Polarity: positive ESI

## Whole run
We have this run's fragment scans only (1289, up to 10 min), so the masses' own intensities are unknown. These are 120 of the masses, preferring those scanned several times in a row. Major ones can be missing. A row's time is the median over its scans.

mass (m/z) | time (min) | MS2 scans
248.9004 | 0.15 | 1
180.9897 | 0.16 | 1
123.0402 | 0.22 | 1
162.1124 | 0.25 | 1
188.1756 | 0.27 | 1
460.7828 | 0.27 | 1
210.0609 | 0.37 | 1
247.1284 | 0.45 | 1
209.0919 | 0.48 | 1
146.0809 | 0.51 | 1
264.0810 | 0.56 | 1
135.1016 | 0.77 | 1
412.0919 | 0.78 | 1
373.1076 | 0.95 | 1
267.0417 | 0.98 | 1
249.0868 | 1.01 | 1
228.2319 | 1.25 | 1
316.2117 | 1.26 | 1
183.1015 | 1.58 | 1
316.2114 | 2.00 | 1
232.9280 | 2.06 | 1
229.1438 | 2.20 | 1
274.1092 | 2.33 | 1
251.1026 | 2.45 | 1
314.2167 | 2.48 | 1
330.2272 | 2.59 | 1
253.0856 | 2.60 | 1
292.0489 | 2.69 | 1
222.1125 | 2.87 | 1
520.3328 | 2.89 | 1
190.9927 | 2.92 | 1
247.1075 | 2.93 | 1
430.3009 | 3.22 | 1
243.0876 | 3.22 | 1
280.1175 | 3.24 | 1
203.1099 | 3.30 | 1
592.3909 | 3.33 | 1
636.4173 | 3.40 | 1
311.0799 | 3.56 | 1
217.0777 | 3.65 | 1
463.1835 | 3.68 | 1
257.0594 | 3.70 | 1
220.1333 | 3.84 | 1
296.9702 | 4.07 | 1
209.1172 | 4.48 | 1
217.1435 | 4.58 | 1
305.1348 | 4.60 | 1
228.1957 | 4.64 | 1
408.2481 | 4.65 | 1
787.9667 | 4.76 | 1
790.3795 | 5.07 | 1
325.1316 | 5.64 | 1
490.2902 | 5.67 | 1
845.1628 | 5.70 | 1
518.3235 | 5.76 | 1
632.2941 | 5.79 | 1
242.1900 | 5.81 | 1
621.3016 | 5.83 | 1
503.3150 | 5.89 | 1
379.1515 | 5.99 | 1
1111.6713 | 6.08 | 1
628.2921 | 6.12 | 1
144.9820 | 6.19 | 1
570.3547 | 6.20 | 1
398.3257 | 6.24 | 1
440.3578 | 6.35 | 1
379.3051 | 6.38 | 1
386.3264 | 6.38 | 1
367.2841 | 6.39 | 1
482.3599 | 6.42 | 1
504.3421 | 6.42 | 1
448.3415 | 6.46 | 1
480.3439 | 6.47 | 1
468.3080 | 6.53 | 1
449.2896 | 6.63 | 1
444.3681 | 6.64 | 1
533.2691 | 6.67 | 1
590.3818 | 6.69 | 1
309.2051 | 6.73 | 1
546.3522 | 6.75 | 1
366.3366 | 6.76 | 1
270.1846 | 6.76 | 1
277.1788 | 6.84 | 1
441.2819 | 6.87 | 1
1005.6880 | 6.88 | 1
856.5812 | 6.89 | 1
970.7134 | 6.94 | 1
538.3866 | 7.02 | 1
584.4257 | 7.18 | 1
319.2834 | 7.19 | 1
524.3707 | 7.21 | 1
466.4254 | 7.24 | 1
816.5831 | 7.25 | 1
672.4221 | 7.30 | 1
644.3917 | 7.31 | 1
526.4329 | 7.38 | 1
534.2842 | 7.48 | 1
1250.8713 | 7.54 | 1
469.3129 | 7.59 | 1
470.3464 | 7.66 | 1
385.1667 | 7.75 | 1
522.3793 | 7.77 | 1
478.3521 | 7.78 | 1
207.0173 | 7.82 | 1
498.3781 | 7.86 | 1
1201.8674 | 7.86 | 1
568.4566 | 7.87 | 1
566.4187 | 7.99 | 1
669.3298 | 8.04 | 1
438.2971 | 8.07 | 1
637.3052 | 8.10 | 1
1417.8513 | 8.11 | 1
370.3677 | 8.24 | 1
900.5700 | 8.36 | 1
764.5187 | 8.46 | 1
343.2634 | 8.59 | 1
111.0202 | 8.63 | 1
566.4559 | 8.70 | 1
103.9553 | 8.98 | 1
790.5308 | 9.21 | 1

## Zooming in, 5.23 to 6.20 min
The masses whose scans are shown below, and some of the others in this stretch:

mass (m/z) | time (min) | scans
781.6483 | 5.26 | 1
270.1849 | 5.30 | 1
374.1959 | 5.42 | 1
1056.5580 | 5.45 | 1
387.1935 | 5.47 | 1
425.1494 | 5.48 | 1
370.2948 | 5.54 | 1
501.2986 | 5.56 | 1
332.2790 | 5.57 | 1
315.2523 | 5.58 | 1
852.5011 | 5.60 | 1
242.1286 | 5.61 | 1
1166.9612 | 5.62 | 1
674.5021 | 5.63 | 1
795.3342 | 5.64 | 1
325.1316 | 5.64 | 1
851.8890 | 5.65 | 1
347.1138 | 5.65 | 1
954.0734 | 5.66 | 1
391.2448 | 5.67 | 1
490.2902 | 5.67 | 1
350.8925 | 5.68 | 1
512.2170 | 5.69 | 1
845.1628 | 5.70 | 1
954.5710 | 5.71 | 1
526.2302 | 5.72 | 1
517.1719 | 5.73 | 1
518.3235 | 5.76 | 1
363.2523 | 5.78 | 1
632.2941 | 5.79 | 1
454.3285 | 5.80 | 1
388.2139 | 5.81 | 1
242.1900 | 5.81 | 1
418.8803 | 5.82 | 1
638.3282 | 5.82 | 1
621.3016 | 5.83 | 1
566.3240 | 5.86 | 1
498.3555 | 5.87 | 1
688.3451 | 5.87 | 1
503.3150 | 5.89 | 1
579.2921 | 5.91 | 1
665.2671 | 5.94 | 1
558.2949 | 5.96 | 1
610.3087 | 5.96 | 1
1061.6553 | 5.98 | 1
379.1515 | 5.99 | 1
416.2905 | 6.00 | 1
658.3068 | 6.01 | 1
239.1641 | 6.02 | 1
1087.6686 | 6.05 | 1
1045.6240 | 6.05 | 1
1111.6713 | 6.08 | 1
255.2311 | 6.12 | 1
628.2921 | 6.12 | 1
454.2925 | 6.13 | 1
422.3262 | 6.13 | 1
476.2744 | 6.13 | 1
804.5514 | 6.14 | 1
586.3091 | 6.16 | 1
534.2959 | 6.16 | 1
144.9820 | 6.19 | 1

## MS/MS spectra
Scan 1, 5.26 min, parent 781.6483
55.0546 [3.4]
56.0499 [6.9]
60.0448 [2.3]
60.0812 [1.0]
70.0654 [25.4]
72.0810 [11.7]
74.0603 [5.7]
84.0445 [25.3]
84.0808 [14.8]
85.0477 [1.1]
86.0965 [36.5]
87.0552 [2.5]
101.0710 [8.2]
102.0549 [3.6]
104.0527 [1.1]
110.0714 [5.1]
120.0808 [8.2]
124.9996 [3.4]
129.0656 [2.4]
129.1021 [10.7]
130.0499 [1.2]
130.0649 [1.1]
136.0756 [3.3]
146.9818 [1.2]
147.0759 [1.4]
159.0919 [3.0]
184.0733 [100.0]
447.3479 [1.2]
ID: By mass alone: 129.1021 C6H13N2O+, 120.0808 C8H10N+, 110.0714 C5H8N3+, 101.0710 C4H9N2O+, 86.0965 C5H12N+, 84.0808 C5H10N+, 84.0445 C4H6NO+, 74.0603 C3H8NO+, 72.0810 C4H10N+, 70.0654 C4H8N+, 56.0499 C3H6N+. Commonly read as 84.0445 (glutamate or glutamine fragment), 70.0654 (proline immonium), though other structures fit.

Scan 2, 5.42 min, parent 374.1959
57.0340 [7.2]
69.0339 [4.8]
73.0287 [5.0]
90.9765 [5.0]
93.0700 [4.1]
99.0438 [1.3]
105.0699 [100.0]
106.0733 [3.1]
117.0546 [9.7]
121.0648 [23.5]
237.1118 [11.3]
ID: Ion formula probably C21H28NO5+.
Peak assignments:
57.0340 = C3H5O+
69.0339 = C4H5O+
73.0287 = C3H5O2+
93.0700 = C7H9+
105.0699 = C8H9+
117.0546 = C5H9O3+
121.0648 = C8H9O+
237.1118 = C13H17O4+

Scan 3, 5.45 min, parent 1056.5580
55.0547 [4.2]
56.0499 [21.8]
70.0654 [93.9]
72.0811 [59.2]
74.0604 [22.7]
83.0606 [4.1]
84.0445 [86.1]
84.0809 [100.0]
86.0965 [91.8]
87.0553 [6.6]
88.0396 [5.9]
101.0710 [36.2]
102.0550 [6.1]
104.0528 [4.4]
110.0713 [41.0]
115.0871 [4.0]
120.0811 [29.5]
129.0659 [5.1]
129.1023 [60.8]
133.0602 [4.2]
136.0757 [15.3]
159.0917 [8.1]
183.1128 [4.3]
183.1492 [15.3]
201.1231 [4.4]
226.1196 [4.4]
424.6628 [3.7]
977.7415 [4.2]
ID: By mass alone: 159.0917 C10H11N2+, 136.0757 C8H10NO+, 129.1023 C6H13N2O+, 129.0659 C5H9N2O2+, 120.0811 C8H10N+, 110.0713 C5H8N3+, 102.0550 C4H8NO2+, 101.0710 C4H9N2O+, 88.0396 C3H6NO2+, 87.0553 C3H7N2O+, 86.0965 C5H12N+, 84.0809 C5H10N+, 84.0445 C4H6NO+, 74.0604 C3H8NO+, 72.0811 C4H10N+, 70.0654 C4H8N+, 56.0499 C3H6N+. Commonly read as 136.0757 (tyrosine immonium), 120.0811 (phenylalanine immonium), 110.0713 (histidine immonium), though other structures fit.

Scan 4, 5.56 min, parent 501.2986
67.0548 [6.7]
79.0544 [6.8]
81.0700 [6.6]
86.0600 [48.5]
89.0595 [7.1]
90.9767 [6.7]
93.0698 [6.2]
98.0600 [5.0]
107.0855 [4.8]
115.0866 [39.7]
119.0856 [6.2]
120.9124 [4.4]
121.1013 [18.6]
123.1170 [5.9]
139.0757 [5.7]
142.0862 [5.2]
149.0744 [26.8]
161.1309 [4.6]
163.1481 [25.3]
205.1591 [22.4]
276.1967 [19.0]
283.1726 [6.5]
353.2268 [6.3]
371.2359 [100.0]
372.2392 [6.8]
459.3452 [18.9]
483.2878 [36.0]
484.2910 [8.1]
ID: Ion formula probably C25H45N2O6S+.
Peak assignments:
67.0548 = C5H7+
79.0544 = C6H7+
81.0700 = C6H9+
86.0600 = C4H8NO+
93.0698 = C7H9+
98.0600 = C5H8NO+
107.0855 = C8H11+
115.0866 = C5H11N2O+
119.0856 = C9H11+
121.1013 = C9H13+
123.1170 = C9H15+
139.0757 = C8H11O2+
142.0862 = C7H12NO2+
149.0744 = C5H13N2OS+
163.1481 = C12H19+
205.1591 = C14H21O+
276.1967 = C17H26NO2+
283.1726 = C16H27O2S+
353.2268 = C19H33N2O2S+
371.2359 = C19H35N2O3S+
483.2878 = C25H43N2O5S+
Ranked candidates for C25H44N2O6S [M+H]+:
CCCCCC=CCC=CCC(O)CC(=O)SCCNC(=O)CCNC(=O)C(O)C(C)(C)CO (in silico) 11%
something else 89%

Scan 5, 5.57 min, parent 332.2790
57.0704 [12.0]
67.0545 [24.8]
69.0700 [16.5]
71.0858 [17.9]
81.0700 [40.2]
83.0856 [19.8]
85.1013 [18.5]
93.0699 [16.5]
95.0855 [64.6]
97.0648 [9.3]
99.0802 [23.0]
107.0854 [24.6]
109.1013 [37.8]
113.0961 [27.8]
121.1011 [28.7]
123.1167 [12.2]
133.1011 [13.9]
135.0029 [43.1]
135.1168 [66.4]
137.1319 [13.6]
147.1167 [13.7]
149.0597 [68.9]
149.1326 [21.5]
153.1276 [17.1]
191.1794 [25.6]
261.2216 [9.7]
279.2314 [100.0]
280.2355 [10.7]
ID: C18H38NO4+; most likely C18H34O4 as [M+NH4]+. No structure assigned.
Peak assignments:
57.0704 = C4H9+
67.0545 = C5H7+
69.0700 = C5H9+
71.0858 = C5H11+
81.0700 = C6H9+
83.0856 = C6H11+
85.1013 = C6H13+
93.0699 = C7H9+
95.0855 = C7H11+
97.0648 = C6H9O+
99.0802 = C6H11O+
107.0854 = C8H11+
109.1013 = C8H13+
113.0961 = C7H13O+
121.1011 = C9H13+
123.1167 = C9H15+
133.1011 = C10H13+
135.1168 = C10H15+
137.1319 = C10H17+
147.1167 = C11H15+
149.1326 = C11H17+
153.1276 = C10H17O+
261.2216 = C18H29O+
279.2314 = C18H31O2+

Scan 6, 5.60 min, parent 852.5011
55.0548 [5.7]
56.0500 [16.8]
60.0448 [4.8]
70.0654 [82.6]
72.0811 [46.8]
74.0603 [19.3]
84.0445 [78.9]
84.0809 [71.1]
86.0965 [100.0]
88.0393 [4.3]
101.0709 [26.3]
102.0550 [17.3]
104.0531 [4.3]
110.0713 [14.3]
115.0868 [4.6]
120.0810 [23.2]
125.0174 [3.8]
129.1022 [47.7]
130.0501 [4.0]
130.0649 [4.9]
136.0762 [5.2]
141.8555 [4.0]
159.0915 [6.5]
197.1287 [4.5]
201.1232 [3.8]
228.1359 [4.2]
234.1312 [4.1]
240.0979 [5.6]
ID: By mass alone: 159.0915 C10H11N2+, 136.0762 C8H10NO+, 129.1022 C6H13N2O+, 120.0810 C8H10N+, 110.0713 C5H8N3+, 102.0550 C4H8NO2+, 101.0709 C4H9N2O+, 86.0965 C5H12N+, 84.0809 C5H10N+, 84.0445 C4H6NO+, 74.0603 C3H8NO+, 72.0811 C4H10N+, 70.0654 C4H8N+, 56.0500 C3H6N+, 55.0548 C4H7+. Commonly read as 120.0810 (phenylalanine immonium), 86.0965 (leucine or isoleucine immonium), 84.0809 (lysine or pipecolate immonium), though other structures fit.

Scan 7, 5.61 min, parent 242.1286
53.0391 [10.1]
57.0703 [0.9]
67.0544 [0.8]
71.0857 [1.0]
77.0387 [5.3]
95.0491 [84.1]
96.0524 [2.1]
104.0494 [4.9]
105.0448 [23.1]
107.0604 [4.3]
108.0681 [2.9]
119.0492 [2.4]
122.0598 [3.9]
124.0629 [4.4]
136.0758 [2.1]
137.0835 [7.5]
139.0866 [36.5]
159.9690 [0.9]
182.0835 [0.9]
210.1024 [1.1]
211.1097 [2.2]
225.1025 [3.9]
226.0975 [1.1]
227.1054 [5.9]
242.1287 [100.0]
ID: C14H16N3O+; most likely C14H15N3O as [M+H]+. No structure assigned. Likely class: Benzene and substituted derivatives.
Peak assignments:
53.0391 = C4H5+
77.0387 = C6H5+
95.0491 = C6H7O+
104.0494 = C7H6N+
105.0448 = C6H5N2+
107.0604 = C6H7N2+
122.0598 = C7H8NO+
139.0866 = C7H11N2O+
225.1025 = C14H13N2O+
242.1287 = C14H16N3O+ precursor
Ranked candidates for C14H15N3O [M+H]+:
2-methoxy-5-methyl-4-phenyldiazenylaniline, COc1cc(N=Nc2ccccc2)c(C)cc1N 46%
5-methoxy-2-methyl-4-phenyldiazenylaniline, COc1cc(N)c(C)cc1N=Nc1ccccc1 9%
5-methoxy-2-methyl-3-phenyldiazenylaniline, COc1cc(N)c(C)c(N=Nc2ccccc2)c1 4%
something else 41%

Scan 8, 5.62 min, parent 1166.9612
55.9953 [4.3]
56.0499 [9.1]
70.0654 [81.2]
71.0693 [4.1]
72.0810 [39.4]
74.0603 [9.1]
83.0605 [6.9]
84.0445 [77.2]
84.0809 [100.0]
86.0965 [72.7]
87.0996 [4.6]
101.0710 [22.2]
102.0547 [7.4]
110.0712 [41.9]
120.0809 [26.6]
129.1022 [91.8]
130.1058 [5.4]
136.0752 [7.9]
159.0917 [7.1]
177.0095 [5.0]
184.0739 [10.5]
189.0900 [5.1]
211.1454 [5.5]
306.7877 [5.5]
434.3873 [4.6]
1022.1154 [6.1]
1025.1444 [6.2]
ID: By mass alone: 159.0917 C10H11N2+, 129.1022 C6H13N2O+, 120.0809 C8H10N+, 110.0712 C5H8N3+, 102.0547 C4H8NO2+, 101.0710 C4H9N2O+, 86.0965 C5H12N+, 84.0809 C5H10N+, 84.0445 C4H6NO+, 83.0605 C4H7N2+, 74.0603 C3H8NO+, 72.0810 C4H10N+, 70.0654 C4H8N+, 56.0499 C3H6N+. Commonly read as 120.0809 (phenylalanine immonium), 110.0712 (histidine immonium), 84.0809 (lysine or pipecolate immonium), though other structures fit.

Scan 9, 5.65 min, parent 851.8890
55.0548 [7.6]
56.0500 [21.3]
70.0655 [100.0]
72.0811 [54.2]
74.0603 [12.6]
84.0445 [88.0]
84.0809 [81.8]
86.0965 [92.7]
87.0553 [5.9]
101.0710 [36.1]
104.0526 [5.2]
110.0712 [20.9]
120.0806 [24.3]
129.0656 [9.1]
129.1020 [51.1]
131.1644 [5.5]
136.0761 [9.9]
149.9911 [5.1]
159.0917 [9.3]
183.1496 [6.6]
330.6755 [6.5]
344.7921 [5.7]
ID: By mass alone: 159.0917 C10H11N2+, 136.0761 C8H10NO+, 129.1020 C6H13N2O+, 129.0656 C5H9N2O2+, 120.0806 C8H10N+, 110.0712 C5H8N3+, 101.0710 C4H9N2O+, 87.0553 C3H7N2O+, 86.0965 C5H12N+, 84.0809 C5H10N+, 84.0445 C4H6NO+, 74.0603 C3H8NO+, 72.0811 C4H10N+, 70.0655 C4H8N+, 56.0500 C3H6N+, 55.0548 C4H7+. Commonly read as 120.0806 (phenylalanine immonium), 110.0712 (histidine immonium), 86.0965 (leucine or isoleucine immonium), though other structures fit.

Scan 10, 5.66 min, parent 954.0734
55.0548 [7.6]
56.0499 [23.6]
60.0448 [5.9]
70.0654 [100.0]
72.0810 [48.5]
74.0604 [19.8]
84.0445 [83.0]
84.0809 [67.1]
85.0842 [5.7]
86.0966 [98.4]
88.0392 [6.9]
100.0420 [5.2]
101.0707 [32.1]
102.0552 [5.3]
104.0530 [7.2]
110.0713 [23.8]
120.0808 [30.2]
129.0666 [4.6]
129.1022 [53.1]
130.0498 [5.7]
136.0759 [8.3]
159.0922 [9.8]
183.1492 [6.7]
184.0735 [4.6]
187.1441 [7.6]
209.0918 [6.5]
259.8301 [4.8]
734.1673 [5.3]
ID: By mass alone: 159.0922 C10H11N2+, 136.0759 C8H10NO+, 130.0498 C5H8NO3+, 129.1022 C6H13N2O+, 120.0808 C8H10N+, 110.0713 C5H8N3+, 102.0552 C4H8NO2+, 101.0707 C4H9N2O+, 88.0392 C3H6NO2+, 86.0966 C5H12N+, 84.0809 C5H10N+, 84.0445 C4H6NO+, 74.0604 C3H8NO+, 72.0810 C4H10N+, 70.0654 C4H8N+, 60.0448 C2H6NO+, 56.0499 C3H6N+, 55.0548 C4H7+. Commonly read as 120.0808 (phenylalanine immonium), 110.0713 (histidine immonium), 84.0809 (lysine or pipecolate immonium), though other structures fit.

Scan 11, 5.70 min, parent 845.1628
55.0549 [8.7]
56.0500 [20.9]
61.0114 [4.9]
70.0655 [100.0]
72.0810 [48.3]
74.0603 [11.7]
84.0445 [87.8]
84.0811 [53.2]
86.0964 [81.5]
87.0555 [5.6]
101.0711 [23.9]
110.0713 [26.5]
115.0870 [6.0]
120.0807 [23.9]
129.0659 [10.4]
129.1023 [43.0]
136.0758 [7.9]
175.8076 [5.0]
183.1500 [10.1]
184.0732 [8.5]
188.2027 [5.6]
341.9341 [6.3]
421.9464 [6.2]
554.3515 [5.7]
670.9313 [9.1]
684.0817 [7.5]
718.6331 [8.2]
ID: By mass alone: 136.0758 C8H10NO+, 129.1023 C6H13N2O+, 129.0659 C5H9N2O2+, 120.0807 C8H10N+, 115.0870 C5H11N2O+, 110.0713 C5H8N3+, 101.0711 C4H9N2O+, 87.0555 C3H7N2O+, 86.0964 C5H12N+, 84.0811 C5H10N+, 84.0445 C4H6NO+, 74.0603 C3H8NO+, 72.0810 C4H10N+, 70.0655 C4H8N+, 56.0500 C3H6N+, 55.0549 C4H7+. Commonly read as 120.0807 (phenylalanine immonium), 110.0713 (histidine immonium), 84.0811 (lysine or pipecolate immonium), though other structures fit.

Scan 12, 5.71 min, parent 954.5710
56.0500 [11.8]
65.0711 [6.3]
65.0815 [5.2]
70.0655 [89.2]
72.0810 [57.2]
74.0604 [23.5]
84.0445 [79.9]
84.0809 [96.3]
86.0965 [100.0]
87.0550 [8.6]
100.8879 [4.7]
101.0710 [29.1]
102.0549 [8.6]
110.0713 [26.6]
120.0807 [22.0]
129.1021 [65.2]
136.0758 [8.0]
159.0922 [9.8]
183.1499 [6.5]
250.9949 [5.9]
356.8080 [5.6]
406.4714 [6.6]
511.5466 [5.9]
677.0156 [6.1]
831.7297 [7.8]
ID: By mass alone: 159.0922 C10H11N2+, 136.0758 C8H10NO+, 129.1021 C6H13N2O+, 120.0807 C8H10N+, 110.0713 C5H8N3+, 102.0549 C4H8NO2+, 101.0710 C4H9N2O+, 87.0550 C3H7N2O+, 86.0965 C5H12N+, 84.0809 C5H10N+, 84.0445 C4H6NO+, 74.0604 C3H8NO+, 72.0810 C4H10N+, 70.0655 C4H8N+, 56.0500 C3H6N+. Commonly read as 120.0807 (phenylalanine immonium), 110.0713 (histidine immonium), 86.0965 (leucine or isoleucine immonium), though other structures fit.

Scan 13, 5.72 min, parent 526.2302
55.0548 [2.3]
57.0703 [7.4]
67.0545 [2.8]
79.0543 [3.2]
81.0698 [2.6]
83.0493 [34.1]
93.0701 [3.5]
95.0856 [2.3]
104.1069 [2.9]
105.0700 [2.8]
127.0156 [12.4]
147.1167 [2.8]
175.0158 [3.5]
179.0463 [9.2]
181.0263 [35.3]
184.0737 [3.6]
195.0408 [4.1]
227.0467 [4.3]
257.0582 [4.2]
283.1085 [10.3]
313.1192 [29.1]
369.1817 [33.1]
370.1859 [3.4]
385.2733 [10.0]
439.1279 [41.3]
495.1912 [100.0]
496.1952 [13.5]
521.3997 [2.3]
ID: By mass alone: 83.0493 C5H7O+, 57.0703 C4H9+.

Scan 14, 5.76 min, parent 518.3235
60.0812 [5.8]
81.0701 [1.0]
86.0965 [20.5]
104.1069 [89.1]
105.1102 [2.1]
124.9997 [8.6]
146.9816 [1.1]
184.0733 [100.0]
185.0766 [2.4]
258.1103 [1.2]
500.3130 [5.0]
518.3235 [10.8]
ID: LPC 18:3, C26H48NO7P, [M+H]+; lysophosphatidylcholine by its class-specific fragments.
Peak assignments:
60.0812 = C3H10N+
86.0965 = C5H12N+
104.1069 = C5H14NO+
124.9997 = C2H6O4P+
184.0733 = C5H15NO4P+
500.3130 = C26H47NO6P+
518.3235 = C26H49NO7P+ precursor

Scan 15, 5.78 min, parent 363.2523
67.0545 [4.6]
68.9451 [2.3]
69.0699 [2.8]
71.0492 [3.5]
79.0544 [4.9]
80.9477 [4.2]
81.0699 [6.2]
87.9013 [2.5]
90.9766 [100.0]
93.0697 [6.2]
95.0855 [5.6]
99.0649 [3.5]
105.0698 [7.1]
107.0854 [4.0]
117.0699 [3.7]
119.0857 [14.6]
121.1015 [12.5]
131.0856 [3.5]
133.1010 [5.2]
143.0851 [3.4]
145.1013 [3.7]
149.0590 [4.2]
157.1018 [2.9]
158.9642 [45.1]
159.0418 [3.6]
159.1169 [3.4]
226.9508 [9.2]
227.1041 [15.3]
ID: C22H35O4+; most likely C22H34O4 as [M+H]+. No structure assigned. Some main peaks are unassigned, so the spectrum may be mixed.

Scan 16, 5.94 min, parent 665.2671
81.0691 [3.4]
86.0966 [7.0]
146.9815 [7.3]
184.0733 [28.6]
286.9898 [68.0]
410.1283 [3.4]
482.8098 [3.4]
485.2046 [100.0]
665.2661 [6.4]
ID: Losses from the precursor: C6H12O6 to 485.2046. By mass alone: 86.0966 C5H12N+.

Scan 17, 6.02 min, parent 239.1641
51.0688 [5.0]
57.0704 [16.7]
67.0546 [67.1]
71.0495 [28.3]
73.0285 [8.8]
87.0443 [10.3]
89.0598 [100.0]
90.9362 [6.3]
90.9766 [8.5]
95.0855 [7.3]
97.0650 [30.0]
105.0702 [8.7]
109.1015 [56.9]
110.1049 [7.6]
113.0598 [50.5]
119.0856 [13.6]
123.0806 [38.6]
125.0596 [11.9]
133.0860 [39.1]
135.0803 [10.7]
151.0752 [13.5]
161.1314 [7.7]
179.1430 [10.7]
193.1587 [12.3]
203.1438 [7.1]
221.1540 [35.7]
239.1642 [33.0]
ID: Composition C14H23O3+; not identified further.
Peak assignments:
57.0704 = C4H9+
67.0546 = C5H7+
71.0495 = C4H7O+
73.0285 = C3H5O2+
87.0443 = C4H7O2+
95.0855 = C7H11+
97.0650 = C6H9O+
105.0702 = C8H9+
109.1015 = C8H13+
113.0598 = C6H9O2+
119.0856 = C9H11+
123.0806 = C8H11O+
125.0596 = C7H9O2+
135.0803 = C9H11O+
151.0752 = C9H11O2+
179.1430 = C12H19O+
193.1587 = C13H21O+
203.1438 = C14H19O+
221.1540 = C14H21O2+
239.1642 = C14H23O3+ precursor

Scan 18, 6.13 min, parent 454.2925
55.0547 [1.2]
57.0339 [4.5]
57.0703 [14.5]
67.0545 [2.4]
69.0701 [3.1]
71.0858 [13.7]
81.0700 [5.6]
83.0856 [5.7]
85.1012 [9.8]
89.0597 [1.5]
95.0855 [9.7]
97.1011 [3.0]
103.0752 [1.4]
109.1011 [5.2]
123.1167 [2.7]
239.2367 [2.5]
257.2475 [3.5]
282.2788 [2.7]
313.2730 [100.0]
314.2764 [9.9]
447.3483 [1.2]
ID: lysophosphatidylethanolamine; LPE 16:0; C21H44NO7P; [M+H]+. Branching and the place of the chain on the backbone are not determined.
Peak assignments:
57.0339 = C3H5O+
57.0703 = C4H9+
71.0858 = C5H11+
81.0700 = C6H9+
83.0856 = C6H11+
85.1012 = C6H13+
95.0855 = C7H11+
109.1011 = C8H13+
313.2730 = C19H37O3+

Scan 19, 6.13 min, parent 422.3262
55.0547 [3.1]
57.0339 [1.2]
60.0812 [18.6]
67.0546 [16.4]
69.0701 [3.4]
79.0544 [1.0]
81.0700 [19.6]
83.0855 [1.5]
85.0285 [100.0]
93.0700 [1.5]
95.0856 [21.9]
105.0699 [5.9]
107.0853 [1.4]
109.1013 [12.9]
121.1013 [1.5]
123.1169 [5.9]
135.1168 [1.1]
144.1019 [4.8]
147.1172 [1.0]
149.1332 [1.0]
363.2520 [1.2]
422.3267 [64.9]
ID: Level 3: CAR 18:3 | C25H43NO4 | [M+H]+. Double-bond position and branching are not determined.
Peak assignments:
60.0812 = C3H10N+
67.0546 = C5H7+
81.0700 = C6H9+
85.0285 = C4H5O2+
95.0856 = C7H11+
105.0699 = C8H9+
109.1013 = C8H13+
123.1169 = C9H15+
144.1019 = C7H14NO2+
422.3267 = C25H44NO4+ precursor

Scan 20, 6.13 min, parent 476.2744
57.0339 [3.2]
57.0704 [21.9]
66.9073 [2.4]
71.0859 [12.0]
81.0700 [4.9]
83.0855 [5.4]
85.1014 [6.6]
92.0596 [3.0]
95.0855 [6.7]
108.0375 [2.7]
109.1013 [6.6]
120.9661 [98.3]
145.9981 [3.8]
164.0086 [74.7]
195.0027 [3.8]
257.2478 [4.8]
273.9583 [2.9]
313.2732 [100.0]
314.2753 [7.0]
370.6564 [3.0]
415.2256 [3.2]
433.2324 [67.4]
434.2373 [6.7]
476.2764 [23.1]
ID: Comes out with scan 18, and the two masses fit one molecule, C21H44NO7P, as [M+H]+ there and [M+Na]+ here. So this ion is probably C21H44NNaO7P+.
Peak assignments:
57.0704 = C4H9+
71.0859 = C5H11+
81.0700 = C6H9+
83.0855 = C6H11+
85.1014 = C6H13+
95.0855 = C7H11+
109.1013 = C8H13+
164.0086 = C2H8NNaO4P+
257.2478 = C16H33O2+
313.2732 = C19H37O3+
433.2324 = C19H39NaO7P+
476.2764 = C21H44NNaO7P+ precursor

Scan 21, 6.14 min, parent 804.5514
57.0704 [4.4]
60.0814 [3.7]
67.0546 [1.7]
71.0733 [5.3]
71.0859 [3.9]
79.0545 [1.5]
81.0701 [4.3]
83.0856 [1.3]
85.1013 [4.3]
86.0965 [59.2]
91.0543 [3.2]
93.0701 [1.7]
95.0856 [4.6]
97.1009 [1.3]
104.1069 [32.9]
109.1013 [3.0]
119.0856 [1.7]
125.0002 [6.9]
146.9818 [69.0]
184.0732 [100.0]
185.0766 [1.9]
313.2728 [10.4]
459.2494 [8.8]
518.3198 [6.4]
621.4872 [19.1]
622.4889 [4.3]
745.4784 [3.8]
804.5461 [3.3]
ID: Ion formula probably C44H80NNaO8P+. Likely class: Glycerophospholipids.
Peak assignments:
57.0704 = C4H9+
81.0701 = C6H9+
85.1013 = C6H13+
86.0965 = C5H12N+
95.0856 = C7H11+
104.1069 = C5H14NO+
146.9818 = C2H5NaO4P+
313.2728 = C19H37O3+
518.3198 = C24H50NNaO7P+
804.5461 = C44H80NNaO8P+ precursor

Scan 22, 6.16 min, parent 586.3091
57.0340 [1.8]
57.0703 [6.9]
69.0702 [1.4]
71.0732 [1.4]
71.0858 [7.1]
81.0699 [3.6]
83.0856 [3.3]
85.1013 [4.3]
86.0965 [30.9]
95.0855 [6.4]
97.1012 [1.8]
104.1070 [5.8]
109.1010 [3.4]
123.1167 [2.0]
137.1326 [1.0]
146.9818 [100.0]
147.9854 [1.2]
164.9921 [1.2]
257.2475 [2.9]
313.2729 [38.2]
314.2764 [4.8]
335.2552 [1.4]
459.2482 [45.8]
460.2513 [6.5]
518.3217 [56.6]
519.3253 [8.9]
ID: By mass alone: 104.1070 C5H14NO+, 95.0855 C7H11+, 86.0965 C5H12N+, 71.0858 C5H11+, 57.0703 C4H9+. Commonly read as 86.0965 (leucine or isoleucine immonium), though other structures fit.

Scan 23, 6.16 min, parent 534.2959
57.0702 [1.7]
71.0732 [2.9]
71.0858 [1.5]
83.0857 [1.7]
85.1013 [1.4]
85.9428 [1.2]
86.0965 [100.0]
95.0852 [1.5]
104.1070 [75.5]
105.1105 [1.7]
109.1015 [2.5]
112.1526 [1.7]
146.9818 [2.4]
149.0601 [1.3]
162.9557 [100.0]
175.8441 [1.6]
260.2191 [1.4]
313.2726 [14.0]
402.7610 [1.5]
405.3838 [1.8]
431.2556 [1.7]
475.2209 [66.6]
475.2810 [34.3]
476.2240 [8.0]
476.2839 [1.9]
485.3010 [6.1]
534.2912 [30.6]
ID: Tentatively the lipid LPC 16:0 (C24H50NO7P, [M+K]+).
Peak assignments:
86.0965 = C5H12N+
104.1070 = C5H14NO+
162.9557 = C2H5KO4P+
313.2726 = C19H37O3+
475.2209 = C21H41KO7P+
534.2912 = C24H50KNO7P+ precursor

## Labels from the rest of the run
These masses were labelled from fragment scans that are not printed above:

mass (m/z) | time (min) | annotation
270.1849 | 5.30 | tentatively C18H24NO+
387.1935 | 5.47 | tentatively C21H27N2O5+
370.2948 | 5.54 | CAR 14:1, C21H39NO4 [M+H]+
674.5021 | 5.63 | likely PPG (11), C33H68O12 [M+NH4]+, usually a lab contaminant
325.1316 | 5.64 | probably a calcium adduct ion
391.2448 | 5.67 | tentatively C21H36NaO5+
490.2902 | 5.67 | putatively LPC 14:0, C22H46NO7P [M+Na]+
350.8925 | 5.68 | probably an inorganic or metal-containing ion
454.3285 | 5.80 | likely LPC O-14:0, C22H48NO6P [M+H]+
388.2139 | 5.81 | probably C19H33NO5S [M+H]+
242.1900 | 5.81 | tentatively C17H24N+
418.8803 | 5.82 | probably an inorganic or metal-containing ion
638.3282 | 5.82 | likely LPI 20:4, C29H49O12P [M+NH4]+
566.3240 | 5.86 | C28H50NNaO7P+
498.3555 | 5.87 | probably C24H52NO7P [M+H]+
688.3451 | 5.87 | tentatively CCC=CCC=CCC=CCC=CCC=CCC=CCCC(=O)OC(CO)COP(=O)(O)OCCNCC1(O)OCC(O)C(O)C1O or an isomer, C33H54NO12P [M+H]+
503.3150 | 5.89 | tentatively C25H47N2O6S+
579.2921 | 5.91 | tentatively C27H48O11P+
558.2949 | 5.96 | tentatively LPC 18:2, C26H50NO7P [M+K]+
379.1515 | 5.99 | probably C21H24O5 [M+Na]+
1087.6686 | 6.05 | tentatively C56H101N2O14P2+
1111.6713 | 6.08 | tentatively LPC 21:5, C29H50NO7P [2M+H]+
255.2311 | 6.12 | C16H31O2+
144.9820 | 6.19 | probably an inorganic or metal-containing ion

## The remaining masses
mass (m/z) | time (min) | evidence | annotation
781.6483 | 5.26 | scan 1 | unassigned
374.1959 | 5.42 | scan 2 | tentatively C21H28NO5+
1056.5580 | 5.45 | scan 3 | unassigned
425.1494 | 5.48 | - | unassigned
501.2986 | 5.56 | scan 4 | tentatively C25H45N2O6S+
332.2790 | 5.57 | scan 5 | probably C18H34O4 [M+NH4]+
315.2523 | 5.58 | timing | probably [M+H]+ of the molecule that gives 332.2790 (C18H34O4)
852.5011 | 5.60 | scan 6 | unassigned
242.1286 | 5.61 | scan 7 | probably C14H15N3O [M+H]+
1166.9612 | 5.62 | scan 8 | unassigned
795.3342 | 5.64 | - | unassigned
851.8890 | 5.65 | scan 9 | unassigned
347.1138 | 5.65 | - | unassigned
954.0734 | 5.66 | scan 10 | unassigned
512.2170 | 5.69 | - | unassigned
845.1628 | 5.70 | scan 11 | unassigned
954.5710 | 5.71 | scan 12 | unassigned
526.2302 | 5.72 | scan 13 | unassigned
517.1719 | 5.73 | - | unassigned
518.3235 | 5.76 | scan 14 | LPC 18:3, C26H48NO7P [M+H]+
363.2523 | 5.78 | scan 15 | probably C22H34O4 [M+H]+ (the spectrum may be mixed)
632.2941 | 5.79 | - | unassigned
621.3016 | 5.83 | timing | probably [M+H]+ of the molecule that gives 638.3282 (likely LPI 20:4)
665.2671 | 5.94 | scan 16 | unassigned
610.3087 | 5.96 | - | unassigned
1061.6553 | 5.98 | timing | probably [2M+Na]+ of the molecule that gives 558.2949 (tentatively LPC 18:2)
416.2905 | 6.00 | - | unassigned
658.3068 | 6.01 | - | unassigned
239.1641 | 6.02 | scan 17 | C14H23O3+
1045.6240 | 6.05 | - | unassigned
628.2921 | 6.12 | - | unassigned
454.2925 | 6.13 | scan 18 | LPE 16:0, C21H44NO7P [M+H]+
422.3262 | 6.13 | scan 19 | CAR 18:3, C25H43NO4 [M+H]+
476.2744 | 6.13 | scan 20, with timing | probably [M+Na]+ of the molecule that gives 454.2925 (LPE 16:0)
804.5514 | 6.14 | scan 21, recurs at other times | tentatively C44H80NNaO8P+ (perhaps background, or a peak's tail)
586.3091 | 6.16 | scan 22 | unassigned
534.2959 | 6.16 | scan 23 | tentatively LPC 16:0, C24H50NO7P [M+K]+

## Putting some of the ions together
- At 5.57 min, 2 masses probably come from one molecule, C18H34O4: 332.2790 [M+NH4]+ and 315.2523 [M+H]+.
- At 5.82 min, 2 masses probably come from one molecule, likely LPI 20:4 (C29H49O12P): 638.3282 [M+NH4]+ and 621.3016 [M+H]+.
- At 5.96 min, 2 masses probably come from one molecule, tentatively LPC 18:2 (C26H50NO7P): 558.2949 [M+K]+ and 1061.6553 [2M+Na]+.
- At 6.13 min, 2 masses probably come from one molecule, LPE 16:0 (C21H44NO7P): 454.2925 [M+H]+ and 476.2744 [M+Na]+.